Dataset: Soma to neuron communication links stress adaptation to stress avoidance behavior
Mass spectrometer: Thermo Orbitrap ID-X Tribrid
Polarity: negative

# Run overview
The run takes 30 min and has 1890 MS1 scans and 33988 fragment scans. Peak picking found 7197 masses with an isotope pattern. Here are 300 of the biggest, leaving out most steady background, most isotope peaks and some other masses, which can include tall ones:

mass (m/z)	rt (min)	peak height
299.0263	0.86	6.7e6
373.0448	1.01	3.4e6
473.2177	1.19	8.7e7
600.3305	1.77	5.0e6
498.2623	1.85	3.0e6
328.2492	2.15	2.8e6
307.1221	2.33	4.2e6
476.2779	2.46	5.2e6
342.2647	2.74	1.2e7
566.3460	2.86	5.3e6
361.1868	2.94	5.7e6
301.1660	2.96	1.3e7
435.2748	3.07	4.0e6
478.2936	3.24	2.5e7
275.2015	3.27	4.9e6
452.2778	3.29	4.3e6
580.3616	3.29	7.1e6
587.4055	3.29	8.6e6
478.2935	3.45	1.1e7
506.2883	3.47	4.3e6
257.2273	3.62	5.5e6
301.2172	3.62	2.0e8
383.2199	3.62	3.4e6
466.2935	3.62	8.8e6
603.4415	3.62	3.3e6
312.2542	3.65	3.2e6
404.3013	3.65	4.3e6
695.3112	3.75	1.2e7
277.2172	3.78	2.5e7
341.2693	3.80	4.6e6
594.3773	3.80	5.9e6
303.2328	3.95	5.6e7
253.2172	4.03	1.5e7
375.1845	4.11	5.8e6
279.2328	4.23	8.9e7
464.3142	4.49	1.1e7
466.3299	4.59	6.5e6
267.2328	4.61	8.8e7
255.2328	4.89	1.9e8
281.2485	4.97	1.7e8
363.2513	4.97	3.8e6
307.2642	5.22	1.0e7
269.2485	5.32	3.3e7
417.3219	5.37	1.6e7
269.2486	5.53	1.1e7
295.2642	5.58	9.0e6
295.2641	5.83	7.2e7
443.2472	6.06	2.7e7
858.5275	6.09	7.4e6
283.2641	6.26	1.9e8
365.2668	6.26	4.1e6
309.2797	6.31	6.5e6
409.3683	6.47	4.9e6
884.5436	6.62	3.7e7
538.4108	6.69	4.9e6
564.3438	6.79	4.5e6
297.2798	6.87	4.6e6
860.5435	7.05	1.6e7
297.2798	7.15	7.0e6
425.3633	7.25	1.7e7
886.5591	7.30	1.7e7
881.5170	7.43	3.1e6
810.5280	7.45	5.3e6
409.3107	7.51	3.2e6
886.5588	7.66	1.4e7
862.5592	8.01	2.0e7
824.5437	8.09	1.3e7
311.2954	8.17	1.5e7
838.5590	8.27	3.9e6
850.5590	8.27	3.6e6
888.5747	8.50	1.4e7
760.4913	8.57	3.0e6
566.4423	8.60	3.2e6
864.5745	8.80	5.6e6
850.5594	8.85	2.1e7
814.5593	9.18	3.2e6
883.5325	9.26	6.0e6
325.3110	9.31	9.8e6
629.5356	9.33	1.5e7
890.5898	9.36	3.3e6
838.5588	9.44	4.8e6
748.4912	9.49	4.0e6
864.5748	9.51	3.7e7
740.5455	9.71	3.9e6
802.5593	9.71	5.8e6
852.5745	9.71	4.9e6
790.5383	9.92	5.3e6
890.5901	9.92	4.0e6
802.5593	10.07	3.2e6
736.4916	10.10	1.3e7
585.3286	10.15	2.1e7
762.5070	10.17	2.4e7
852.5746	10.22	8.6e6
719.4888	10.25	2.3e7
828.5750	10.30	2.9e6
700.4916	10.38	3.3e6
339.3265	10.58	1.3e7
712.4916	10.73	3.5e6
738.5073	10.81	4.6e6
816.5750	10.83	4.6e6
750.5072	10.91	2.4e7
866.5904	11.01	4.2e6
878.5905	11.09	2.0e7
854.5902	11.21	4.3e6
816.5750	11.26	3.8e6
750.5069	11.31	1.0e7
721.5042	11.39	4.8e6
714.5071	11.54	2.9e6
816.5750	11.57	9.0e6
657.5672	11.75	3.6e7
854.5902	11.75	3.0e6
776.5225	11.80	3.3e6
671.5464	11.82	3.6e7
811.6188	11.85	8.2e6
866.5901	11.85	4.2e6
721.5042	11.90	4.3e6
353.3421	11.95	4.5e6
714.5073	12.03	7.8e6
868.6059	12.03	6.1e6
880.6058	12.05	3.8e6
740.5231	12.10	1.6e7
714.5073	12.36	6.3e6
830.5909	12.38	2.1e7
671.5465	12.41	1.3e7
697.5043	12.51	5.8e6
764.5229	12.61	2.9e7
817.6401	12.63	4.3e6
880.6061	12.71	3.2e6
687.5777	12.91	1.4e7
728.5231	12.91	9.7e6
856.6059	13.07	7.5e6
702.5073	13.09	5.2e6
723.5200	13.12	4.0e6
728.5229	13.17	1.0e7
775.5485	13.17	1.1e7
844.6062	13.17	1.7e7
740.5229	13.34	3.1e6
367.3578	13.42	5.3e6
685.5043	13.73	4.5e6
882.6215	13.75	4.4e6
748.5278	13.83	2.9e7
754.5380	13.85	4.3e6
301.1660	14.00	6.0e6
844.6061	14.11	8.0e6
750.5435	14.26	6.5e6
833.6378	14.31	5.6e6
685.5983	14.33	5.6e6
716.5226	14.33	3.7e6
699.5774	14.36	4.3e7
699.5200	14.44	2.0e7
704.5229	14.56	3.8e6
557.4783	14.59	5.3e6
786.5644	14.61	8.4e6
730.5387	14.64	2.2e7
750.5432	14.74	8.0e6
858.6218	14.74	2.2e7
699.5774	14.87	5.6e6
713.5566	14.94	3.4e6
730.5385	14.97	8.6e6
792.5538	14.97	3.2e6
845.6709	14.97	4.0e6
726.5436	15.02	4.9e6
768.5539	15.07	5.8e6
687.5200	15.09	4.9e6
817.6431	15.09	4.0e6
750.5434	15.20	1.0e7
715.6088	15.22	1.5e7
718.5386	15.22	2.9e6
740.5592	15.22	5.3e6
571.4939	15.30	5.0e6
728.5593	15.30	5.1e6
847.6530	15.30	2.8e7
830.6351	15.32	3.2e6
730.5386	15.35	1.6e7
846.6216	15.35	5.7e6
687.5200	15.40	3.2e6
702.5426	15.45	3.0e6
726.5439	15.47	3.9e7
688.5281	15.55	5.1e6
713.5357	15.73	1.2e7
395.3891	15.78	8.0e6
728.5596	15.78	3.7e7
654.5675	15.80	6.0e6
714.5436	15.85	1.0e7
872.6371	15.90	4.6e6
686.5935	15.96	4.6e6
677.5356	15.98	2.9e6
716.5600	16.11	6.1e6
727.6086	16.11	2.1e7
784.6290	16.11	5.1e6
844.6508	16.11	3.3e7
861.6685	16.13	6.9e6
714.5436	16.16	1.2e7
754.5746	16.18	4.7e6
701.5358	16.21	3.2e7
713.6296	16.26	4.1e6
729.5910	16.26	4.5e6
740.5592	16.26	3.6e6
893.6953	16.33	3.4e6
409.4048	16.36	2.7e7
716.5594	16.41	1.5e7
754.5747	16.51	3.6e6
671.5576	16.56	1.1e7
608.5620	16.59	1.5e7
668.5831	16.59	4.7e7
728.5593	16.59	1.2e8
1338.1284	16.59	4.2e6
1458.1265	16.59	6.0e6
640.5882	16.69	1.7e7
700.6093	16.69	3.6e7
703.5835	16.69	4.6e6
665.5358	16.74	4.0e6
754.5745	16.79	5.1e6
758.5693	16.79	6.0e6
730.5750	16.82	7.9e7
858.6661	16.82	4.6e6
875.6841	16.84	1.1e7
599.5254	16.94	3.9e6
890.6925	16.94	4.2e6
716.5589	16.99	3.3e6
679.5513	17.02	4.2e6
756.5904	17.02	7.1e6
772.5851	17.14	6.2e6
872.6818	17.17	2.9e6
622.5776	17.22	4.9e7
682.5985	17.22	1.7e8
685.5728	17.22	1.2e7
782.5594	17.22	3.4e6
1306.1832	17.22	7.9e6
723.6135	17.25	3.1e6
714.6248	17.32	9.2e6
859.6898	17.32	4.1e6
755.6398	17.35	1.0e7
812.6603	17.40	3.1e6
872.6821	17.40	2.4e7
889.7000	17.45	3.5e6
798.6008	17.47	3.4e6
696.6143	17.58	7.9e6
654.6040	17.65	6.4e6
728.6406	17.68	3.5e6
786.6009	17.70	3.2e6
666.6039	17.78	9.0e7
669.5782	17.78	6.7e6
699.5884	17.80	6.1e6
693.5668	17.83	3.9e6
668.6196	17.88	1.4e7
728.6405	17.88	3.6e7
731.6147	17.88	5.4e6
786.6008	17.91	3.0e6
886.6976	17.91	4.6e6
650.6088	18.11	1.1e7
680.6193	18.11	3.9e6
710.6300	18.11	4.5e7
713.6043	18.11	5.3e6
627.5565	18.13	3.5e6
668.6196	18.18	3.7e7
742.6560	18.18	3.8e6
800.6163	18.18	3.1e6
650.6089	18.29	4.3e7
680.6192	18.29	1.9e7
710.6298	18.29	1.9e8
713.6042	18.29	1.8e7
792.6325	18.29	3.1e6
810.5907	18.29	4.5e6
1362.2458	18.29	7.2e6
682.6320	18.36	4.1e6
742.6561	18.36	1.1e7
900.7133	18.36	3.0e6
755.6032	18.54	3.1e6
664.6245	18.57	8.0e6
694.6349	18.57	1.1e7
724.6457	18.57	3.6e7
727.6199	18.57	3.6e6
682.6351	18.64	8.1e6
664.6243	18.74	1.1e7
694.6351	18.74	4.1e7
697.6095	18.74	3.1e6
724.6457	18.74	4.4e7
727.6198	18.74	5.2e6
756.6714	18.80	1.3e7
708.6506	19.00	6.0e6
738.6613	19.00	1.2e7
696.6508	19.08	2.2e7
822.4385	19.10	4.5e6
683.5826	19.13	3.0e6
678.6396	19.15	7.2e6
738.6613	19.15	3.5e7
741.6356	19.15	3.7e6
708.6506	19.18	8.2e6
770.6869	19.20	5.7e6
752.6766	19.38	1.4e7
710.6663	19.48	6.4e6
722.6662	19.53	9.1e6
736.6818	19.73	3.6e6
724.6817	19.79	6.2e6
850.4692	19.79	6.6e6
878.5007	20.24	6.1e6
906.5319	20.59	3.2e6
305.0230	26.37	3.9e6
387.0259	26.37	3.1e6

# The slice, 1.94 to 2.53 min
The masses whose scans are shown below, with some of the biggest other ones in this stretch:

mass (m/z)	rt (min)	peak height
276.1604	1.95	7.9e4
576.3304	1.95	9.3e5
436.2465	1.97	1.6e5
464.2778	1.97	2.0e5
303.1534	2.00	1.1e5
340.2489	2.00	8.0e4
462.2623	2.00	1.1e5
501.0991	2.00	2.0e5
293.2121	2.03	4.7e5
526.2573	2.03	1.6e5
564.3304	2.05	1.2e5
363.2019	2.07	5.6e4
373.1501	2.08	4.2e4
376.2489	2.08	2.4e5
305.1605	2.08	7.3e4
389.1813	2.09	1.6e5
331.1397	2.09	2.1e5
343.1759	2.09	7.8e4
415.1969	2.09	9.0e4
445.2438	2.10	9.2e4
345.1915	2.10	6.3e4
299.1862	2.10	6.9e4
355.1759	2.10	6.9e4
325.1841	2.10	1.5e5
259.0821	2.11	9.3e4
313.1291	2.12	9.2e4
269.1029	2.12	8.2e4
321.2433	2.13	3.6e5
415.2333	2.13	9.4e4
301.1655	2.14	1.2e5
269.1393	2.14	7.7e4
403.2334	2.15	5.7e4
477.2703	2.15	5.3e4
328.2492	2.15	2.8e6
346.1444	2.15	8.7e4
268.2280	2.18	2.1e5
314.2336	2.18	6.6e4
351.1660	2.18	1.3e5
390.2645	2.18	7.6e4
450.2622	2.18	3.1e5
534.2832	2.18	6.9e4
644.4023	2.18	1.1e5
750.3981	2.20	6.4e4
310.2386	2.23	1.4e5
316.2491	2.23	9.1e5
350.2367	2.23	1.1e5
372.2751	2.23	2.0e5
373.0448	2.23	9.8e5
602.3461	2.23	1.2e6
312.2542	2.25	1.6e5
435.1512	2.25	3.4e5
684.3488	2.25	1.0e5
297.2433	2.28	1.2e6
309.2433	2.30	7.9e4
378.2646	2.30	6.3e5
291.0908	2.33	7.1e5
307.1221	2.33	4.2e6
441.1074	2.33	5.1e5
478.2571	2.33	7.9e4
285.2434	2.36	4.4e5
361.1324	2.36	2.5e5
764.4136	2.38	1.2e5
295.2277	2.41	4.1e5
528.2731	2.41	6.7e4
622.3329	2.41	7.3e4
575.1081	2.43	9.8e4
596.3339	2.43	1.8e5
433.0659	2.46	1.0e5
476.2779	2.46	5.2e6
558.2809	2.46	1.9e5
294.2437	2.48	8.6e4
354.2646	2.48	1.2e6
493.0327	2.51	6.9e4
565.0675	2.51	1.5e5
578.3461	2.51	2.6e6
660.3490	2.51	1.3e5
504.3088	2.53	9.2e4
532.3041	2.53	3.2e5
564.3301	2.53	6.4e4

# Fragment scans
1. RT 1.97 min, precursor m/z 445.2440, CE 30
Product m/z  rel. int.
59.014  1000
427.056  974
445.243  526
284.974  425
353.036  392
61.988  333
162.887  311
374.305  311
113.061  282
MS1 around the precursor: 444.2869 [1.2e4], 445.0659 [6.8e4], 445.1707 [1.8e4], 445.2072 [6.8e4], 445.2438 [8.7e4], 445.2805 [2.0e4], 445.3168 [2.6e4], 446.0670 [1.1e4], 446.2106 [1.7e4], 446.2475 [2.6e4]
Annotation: Ion formula probably C22H37O9-. A better scan would help confirm this. Some main peaks are unassigned, so the spectrum may be mixed. The spectrum may be mixed.

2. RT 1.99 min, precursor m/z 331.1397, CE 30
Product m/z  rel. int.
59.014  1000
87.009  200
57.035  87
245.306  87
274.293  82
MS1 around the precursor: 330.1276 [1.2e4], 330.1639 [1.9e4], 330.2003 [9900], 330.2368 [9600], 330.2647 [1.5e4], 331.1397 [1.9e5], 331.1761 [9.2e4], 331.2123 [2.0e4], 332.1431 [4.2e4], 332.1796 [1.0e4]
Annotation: Ion formula C15H23O8-; adduct and structure open. (p = 0.97).
Annotated peaks:
87.009 = C3H3O3-
59.014 = C2H3O2-
57.035 = C3H5O-

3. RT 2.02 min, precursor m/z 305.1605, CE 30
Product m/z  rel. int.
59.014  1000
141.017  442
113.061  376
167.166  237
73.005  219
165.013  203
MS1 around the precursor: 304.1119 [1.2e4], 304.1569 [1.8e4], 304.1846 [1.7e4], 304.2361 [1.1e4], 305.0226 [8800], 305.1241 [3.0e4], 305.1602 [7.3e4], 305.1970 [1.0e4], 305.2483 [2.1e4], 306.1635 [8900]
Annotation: Ion formula probably C14H25O7-. A better scan would help confirm this. (p = 0.79) The spectrum may be mixed.
Annotated peaks:
113.061 = C6H9O2- loss of C8H16O5
59.014 = C2H3O2-

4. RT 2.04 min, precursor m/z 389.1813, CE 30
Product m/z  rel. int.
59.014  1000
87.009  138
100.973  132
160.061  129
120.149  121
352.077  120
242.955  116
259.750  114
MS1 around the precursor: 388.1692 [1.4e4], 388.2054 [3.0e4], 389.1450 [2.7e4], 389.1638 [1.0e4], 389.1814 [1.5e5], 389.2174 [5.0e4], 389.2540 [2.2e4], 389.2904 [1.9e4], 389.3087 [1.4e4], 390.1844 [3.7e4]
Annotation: Ion formula probably C18H29O9-. (p = 0.67).
Annotated peaks:
87.009 = C3H3O3-
59.014 = C2H3O2-

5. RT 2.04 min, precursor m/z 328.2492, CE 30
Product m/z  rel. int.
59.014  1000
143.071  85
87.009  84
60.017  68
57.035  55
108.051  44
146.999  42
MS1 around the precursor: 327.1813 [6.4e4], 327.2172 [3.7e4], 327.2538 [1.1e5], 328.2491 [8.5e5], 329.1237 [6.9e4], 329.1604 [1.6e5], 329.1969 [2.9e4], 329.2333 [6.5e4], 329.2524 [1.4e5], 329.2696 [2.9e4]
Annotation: Ion formula C18H34NO4-; adduct and structure open. A better scan would help confirm this. (p = 0.94).
Annotated peaks:
143.071 = C7H11O3- loss of C11H23NO
87.009 = C3H3O3-
59.014 = C2H3O2-
57.035 = C3H5O-

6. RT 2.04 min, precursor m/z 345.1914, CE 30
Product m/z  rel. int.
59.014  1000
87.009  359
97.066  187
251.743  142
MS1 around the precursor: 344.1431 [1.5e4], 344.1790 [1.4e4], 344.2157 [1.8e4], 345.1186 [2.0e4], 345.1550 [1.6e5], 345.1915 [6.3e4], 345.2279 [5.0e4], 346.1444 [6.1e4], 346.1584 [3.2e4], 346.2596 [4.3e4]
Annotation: Ion formula probably C17H29O7-. (p = 0.85) The spectrum may be mixed.
Annotated peaks:
97.066 = C6H9O-
87.009 = C3H3O3-
59.014 = C2H3O2-

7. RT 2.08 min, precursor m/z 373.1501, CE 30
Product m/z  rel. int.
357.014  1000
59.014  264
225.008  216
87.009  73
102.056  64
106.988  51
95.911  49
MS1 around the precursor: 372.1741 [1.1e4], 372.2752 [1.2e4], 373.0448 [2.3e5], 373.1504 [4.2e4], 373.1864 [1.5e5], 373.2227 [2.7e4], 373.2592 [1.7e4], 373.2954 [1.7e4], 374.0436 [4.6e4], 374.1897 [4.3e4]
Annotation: Ion formula probably C17H25O9-. A better scan would help confirm this. Some main peaks are unassigned, so the spectrum may be mixed. The spectrum may be mixed.

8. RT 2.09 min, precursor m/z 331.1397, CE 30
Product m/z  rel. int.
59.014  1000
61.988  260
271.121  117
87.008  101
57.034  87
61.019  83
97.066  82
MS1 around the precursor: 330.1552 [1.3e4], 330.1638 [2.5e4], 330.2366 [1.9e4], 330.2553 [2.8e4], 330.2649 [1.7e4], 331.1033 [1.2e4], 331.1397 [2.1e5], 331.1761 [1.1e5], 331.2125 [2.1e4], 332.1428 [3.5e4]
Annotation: Ion formula C15H23O8-; adduct and structure open. (p = 0.99).
Annotated peaks:
97.066 = C6H9O-
87.008 = C3H3O3-
59.014 = C2H3O2-
57.034 = C3H5O-

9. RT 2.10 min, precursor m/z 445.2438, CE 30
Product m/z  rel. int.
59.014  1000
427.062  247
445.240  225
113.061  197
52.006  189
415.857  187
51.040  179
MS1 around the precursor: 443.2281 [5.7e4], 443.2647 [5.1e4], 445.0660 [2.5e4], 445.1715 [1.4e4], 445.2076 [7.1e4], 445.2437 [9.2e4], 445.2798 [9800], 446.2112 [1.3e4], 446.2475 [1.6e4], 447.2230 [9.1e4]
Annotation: Ion formula probably C22H37O9-. A better scan would help confirm this. (p = 0.74) The spectrum may be mixed.
Annotated peaks:
445.240 = C22H37O9- (precursor)
113.061 = C6H9O2-
59.014 = C2H3O2-

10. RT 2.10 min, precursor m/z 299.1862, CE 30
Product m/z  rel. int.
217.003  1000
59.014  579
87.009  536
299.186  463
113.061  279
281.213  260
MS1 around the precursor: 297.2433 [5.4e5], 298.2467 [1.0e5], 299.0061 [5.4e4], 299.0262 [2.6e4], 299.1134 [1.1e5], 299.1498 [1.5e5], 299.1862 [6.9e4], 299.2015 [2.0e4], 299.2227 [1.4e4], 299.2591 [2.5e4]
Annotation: Ion formula probably C16H27O5-. (p = 0.54) The spectrum may be mixed.
Annotated peaks:
299.186 = C16H27O5- (precursor)
113.061 = C6H9O2- loss of C10H18O3
87.009 = C3H3O3-
59.014 = C2H3O2-

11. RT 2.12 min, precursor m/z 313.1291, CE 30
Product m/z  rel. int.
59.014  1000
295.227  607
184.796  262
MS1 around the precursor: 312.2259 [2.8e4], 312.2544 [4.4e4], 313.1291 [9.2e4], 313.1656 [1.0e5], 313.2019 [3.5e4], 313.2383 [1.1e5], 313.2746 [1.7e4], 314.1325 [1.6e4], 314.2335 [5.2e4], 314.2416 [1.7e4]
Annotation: Ion formula probably C15H21O7-. A better scan would help confirm this. (p = 0.89) The spectrum may be mixed.
Annotated peaks:
59.014 = C2H3O2-

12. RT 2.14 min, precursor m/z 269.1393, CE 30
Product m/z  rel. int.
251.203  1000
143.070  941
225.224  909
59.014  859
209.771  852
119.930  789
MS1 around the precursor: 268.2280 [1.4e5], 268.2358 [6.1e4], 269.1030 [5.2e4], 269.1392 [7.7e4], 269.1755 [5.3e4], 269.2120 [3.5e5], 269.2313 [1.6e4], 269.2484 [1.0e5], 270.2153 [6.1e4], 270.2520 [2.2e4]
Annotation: Ion formula probably C14H21O5-. A better scan would help confirm this. The spectrum may be mixed.

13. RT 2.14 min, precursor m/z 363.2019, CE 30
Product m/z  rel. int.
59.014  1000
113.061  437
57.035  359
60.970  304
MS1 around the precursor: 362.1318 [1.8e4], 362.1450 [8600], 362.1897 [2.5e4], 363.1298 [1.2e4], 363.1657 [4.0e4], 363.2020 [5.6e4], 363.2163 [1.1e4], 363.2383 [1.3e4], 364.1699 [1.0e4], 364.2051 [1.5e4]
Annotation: Ion formula C17H31O8-; adduct and structure open. (p = 0.90).
Annotated peaks:
113.061 = C6H9O2-
59.014 = C2H3O2-
57.035 = C3H5O-

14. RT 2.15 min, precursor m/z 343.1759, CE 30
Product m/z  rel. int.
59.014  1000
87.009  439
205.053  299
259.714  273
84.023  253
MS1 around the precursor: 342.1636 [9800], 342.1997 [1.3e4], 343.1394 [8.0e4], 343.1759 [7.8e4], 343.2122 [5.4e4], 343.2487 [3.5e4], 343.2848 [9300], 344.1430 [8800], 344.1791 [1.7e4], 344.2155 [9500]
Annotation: Ion formula C17H27O7-; adduct and structure open. (p = 0.91).
Annotated peaks:
87.009 = C3H3O3-
59.014 = C2H3O2-

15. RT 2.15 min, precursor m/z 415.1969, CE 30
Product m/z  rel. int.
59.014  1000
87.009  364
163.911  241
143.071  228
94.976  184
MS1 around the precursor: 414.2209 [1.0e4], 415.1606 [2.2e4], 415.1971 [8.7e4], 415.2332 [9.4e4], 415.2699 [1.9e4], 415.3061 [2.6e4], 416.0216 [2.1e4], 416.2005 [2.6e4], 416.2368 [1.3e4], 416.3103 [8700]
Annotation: Ion formula probably C20H31O9-. (p = 0.64) The spectrum may be mixed.
Annotated peaks:
143.071 = C7H11O3-
87.009 = C3H3O3-
59.014 = C2H3O2-

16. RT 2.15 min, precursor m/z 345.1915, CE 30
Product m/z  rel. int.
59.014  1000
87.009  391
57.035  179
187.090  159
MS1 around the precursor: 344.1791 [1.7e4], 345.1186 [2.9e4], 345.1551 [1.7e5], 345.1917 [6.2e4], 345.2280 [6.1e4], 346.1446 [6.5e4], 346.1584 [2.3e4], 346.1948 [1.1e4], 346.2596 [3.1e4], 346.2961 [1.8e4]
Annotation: Ion formula C17H29O7-; adduct and structure open. (p = 0.98).
Annotated peaks:
87.009 = C3H3O3-
59.014 = C2H3O2-
57.035 = C3H5O-

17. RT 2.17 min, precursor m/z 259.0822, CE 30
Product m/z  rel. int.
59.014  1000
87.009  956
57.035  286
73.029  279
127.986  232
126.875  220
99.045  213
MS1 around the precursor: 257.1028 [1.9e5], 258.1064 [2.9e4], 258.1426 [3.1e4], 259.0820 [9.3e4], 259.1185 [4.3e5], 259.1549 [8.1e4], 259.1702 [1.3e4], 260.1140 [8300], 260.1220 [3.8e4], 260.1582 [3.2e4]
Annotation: Ion formula C11H15O7-; adduct and structure open. (p = 0.99).
Annotated peaks:
99.045 = C5H7O2- loss of C6H8O5
87.009 = C3H3O3- loss of C8H12O4
73.029 = C3H5O2- loss of C8H10O5
59.014 = C2H3O2-
57.035 = C3H5O-

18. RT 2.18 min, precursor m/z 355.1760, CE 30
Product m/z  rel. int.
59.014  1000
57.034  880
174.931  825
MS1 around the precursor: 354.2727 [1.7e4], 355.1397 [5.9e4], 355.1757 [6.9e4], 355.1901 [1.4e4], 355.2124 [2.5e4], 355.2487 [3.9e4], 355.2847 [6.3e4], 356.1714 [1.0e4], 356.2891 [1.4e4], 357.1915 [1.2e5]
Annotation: Ion formula probably C18H27O7-. (p = 0.80) The spectrum may be mixed.
Annotated peaks:
59.014 = C2H3O2-
57.034 = C3H5O-

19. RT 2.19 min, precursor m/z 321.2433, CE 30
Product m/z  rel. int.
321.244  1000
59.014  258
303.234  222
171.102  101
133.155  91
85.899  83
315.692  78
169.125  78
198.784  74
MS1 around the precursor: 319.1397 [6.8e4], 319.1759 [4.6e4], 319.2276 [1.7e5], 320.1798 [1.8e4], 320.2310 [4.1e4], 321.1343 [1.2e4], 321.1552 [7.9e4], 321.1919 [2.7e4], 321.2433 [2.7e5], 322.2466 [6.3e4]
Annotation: Ion formula probably C20H33O3-. (p = 0.89).
Annotated peaks:
321.244 = C20H33O3- (precursor)
303.234 = C20H31O2- loss of H2O
171.102 = C9H15O3- loss of C11H18
59.014 = C2H3O2-

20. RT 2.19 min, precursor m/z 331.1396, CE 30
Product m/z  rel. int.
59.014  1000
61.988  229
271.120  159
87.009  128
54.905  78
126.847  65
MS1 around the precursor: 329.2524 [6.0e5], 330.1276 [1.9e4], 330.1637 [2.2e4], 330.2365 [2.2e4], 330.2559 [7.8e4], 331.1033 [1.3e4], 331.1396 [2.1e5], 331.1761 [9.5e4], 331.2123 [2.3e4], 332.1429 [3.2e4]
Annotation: Ion formula C15H23O8-; adduct and structure open. (p = 0.99).
Annotated peaks:
87.009 = C3H3O3-
59.014 = C2H3O2-

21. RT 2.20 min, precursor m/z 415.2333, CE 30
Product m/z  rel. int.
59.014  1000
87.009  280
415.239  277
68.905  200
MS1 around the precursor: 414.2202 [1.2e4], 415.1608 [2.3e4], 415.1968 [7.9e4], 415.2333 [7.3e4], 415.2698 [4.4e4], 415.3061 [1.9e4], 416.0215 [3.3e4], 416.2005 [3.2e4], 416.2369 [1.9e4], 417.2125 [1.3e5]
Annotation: Ion formula C21H35O8-; adduct and structure open. (p = 0.92).
Annotated peaks:
415.239 = C21H35O8- (precursor)
87.009 = C3H3O3-
59.014 = C2H3O2-

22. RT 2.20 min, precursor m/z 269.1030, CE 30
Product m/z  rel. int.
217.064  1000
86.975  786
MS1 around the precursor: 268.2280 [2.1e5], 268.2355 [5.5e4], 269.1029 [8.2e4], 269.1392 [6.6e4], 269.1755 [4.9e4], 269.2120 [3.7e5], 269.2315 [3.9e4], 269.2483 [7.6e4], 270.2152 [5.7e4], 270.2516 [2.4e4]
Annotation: Ion formula probably C13H17O6-. A better scan would help confirm this. The spectrum may be mixed.

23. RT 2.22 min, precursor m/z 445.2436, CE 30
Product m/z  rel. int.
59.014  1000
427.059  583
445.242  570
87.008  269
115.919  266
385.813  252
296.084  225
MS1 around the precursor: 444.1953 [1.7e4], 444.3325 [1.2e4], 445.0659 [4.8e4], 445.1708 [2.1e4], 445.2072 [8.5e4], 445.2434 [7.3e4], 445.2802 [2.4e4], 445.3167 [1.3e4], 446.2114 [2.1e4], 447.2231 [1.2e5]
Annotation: Ion formula probably C22H37O9-. A better scan would help confirm this. The spectrum may be mixed.

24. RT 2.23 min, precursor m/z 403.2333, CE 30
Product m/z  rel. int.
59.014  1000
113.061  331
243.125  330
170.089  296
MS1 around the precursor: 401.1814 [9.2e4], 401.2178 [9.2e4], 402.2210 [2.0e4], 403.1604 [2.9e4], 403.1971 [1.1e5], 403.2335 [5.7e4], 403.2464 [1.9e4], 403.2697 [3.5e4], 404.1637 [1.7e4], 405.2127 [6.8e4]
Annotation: Ion formula C20H35O8-; adduct and structure open. (p = 0.93).
Annotated peaks:
113.061 = C6H9O2-
59.014 = C2H3O2-

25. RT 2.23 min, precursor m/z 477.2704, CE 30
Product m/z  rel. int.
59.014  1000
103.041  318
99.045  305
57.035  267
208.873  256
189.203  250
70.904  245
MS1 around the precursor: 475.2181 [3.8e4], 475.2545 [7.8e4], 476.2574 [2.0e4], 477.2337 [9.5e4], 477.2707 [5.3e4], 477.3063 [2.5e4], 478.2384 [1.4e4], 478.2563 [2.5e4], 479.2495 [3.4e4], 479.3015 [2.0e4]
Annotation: Ion formula probably C23H41O10-. Another ion of the same compound would help confirm this. (p = 0.51) The spectrum may be mixed.
Annotated peaks:
103.041 = C4H7O3-
99.045 = C5H7O2-
59.014 = C2H3O2-
57.035 = C3H5O-

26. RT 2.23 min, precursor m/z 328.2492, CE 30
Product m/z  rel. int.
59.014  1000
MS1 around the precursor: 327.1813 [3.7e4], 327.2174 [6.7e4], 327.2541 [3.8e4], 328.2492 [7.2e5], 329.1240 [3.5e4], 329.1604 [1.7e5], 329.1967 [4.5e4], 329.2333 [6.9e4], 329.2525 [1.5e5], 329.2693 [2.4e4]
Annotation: Ion formula C18H34NO4-; adduct and structure open. (p = 0.97).
Annotated peaks:
59.014 = C2H3O2-

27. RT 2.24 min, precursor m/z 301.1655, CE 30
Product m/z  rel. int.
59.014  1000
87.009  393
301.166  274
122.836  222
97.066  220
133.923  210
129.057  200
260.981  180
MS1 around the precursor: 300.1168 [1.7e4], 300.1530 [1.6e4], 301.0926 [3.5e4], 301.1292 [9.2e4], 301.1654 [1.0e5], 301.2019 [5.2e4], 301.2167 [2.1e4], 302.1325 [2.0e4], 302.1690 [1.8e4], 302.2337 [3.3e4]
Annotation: Ion formula C15H25O6-; adduct and structure open. (p = 0.98).
Annotated peaks:
301.166 = C15H25O6- (precursor)
97.066 = C6H9O-
87.009 = C3H3O3-
59.014 = C2H3O2-

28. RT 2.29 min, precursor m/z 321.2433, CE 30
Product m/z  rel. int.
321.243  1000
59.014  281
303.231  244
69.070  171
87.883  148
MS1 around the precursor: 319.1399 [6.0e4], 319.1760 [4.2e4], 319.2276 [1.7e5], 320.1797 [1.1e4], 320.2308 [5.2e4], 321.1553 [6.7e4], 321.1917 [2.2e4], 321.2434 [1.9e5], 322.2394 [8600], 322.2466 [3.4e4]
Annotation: C20H33O3-; most likely C20H34O3 as [M-H]-. No structure assigned. (p = 0.71).
Annotated peaks:
321.243 = C20H33O3- (precursor)
69.070 = C5H9-
59.014 = C2H3O2-

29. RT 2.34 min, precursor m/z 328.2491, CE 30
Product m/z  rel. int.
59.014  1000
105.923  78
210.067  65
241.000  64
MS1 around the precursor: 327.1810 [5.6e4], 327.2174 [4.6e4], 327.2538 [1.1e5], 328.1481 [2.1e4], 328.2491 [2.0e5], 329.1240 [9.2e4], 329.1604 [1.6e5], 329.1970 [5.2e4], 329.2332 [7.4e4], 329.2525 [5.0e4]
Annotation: C18H34NO4-; most likely C18H35NO4 as [M-H]-. No structure assigned. (p = 0.72).
Annotated peaks:
59.014 = C2H3O2-

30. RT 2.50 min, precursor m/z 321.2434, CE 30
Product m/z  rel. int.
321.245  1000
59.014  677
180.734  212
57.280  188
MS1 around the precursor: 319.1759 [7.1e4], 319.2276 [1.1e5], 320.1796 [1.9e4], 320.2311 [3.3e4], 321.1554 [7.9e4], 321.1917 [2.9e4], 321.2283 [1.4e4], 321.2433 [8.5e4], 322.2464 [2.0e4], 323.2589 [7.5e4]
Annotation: Ion formula C20H33O3-; adduct and structure open. A better scan would help confirm this. (p = 0.96) The spectrum may be mixed.
Annotated peaks:
321.245 = C20H33O3- (precursor)
59.014 = C2H3O2-

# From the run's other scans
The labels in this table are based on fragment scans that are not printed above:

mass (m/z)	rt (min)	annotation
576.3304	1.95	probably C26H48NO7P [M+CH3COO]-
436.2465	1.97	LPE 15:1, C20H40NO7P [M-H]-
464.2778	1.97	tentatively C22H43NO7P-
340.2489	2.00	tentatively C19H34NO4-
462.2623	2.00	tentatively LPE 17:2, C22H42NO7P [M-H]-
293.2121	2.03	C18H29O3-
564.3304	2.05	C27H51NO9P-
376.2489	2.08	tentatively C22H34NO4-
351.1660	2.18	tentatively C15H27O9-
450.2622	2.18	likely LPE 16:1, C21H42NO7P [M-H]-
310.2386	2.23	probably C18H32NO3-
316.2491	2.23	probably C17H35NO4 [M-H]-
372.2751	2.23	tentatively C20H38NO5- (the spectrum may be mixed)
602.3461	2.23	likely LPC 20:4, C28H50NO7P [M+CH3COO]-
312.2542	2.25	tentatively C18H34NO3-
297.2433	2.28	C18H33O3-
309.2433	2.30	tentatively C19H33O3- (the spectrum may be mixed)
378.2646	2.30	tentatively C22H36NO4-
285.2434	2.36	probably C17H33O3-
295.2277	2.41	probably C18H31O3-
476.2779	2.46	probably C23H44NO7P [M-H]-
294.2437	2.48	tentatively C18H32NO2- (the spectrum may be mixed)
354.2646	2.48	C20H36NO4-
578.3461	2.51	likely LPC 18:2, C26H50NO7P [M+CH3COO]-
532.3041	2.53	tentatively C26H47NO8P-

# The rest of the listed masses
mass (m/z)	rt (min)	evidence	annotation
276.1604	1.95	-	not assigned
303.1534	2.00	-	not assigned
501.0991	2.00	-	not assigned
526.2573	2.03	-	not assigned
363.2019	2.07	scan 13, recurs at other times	C17H31O8- (perhaps background, or a peak's tail)
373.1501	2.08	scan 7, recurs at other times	tentatively C17H25O9- (the spectrum may be mixed) (perhaps background, or a peak's tail)
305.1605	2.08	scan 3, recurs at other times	tentatively C14H25O7- (the spectrum may be mixed) (perhaps background, or a peak's tail)
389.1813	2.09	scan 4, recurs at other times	tentatively C18H29O9- (perhaps background, or a peak's tail)
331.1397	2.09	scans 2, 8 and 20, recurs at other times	C15H23O8- (perhaps background, or a peak's tail)
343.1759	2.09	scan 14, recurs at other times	C17H27O7- (perhaps background, or a peak's tail)
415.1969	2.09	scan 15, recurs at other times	tentatively C20H31O9- (the spectrum may be mixed) (perhaps background, or a peak's tail)
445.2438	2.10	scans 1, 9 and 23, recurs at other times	tentatively C22H37O9- (the spectrum may be mixed) (perhaps background, or a peak's tail)
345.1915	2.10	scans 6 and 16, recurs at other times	tentatively C17H29O7- (the spectrum may be mixed) (perhaps background, or a peak's tail)
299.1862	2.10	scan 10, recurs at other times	tentatively C16H27O5- (the spectrum may be mixed) (perhaps background, or a peak's tail)
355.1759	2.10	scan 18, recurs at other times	tentatively C18H27O7- (the spectrum may be mixed) (perhaps background, or a peak's tail)
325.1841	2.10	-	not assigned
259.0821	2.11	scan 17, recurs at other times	C11H15O7- (perhaps background, or a peak's tail)
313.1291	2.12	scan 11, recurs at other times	tentatively C15H21O7- (the spectrum may be mixed) (perhaps background, or a peak's tail)
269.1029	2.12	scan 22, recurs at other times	tentatively C13H17O6- (the spectrum may be mixed) (perhaps background, or a peak's tail)
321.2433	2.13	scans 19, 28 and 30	probably C20H34O3 [M-H]-
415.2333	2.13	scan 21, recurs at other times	C21H35O8- (perhaps background, or a peak's tail)
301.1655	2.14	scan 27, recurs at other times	C15H25O6- (perhaps background, or a peak's tail)
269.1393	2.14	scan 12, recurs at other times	tentatively C14H21O5- (the spectrum may be mixed) (perhaps background, or a peak's tail)
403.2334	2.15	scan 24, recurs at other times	C20H35O8- (perhaps background, or a peak's tail)
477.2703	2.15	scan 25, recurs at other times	tentatively C23H41O10- (the spectrum may be mixed) (perhaps background, or a peak's tail)
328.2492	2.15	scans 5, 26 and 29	probably C18H35NO4 [M-H]-
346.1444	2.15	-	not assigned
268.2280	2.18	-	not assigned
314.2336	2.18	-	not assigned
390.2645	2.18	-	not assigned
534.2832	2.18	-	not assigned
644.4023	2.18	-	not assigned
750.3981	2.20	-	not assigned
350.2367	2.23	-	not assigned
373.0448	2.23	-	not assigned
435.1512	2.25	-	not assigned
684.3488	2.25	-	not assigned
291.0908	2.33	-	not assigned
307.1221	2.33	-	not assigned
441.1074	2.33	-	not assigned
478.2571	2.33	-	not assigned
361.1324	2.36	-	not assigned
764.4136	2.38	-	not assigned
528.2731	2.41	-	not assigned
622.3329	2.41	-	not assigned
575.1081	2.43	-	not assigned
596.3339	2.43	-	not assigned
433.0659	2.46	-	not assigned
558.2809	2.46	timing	probably [M-H+CH3COONa]- of the molecule that gives 476.2779 (C23H44NO7P)
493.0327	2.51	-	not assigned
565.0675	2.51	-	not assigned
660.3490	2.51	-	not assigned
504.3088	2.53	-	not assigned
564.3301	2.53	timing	probably [M+HCOO]- of the molecule that gives 578.3461 (likely LPC 18:2)

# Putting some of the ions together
- At 2.46 min, 2 masses probably come from one molecule, C23H44NO7P: 476.2779 [M-H]- and 558.2809 [M-H+CH3COONa]-.
- At 2.51 min, 2 masses probably come from one molecule, likely LPC 18:2 (C26H50NO7P): 578.3461 [M+CH3COO]- and 564.3301 [M+HCOO]-.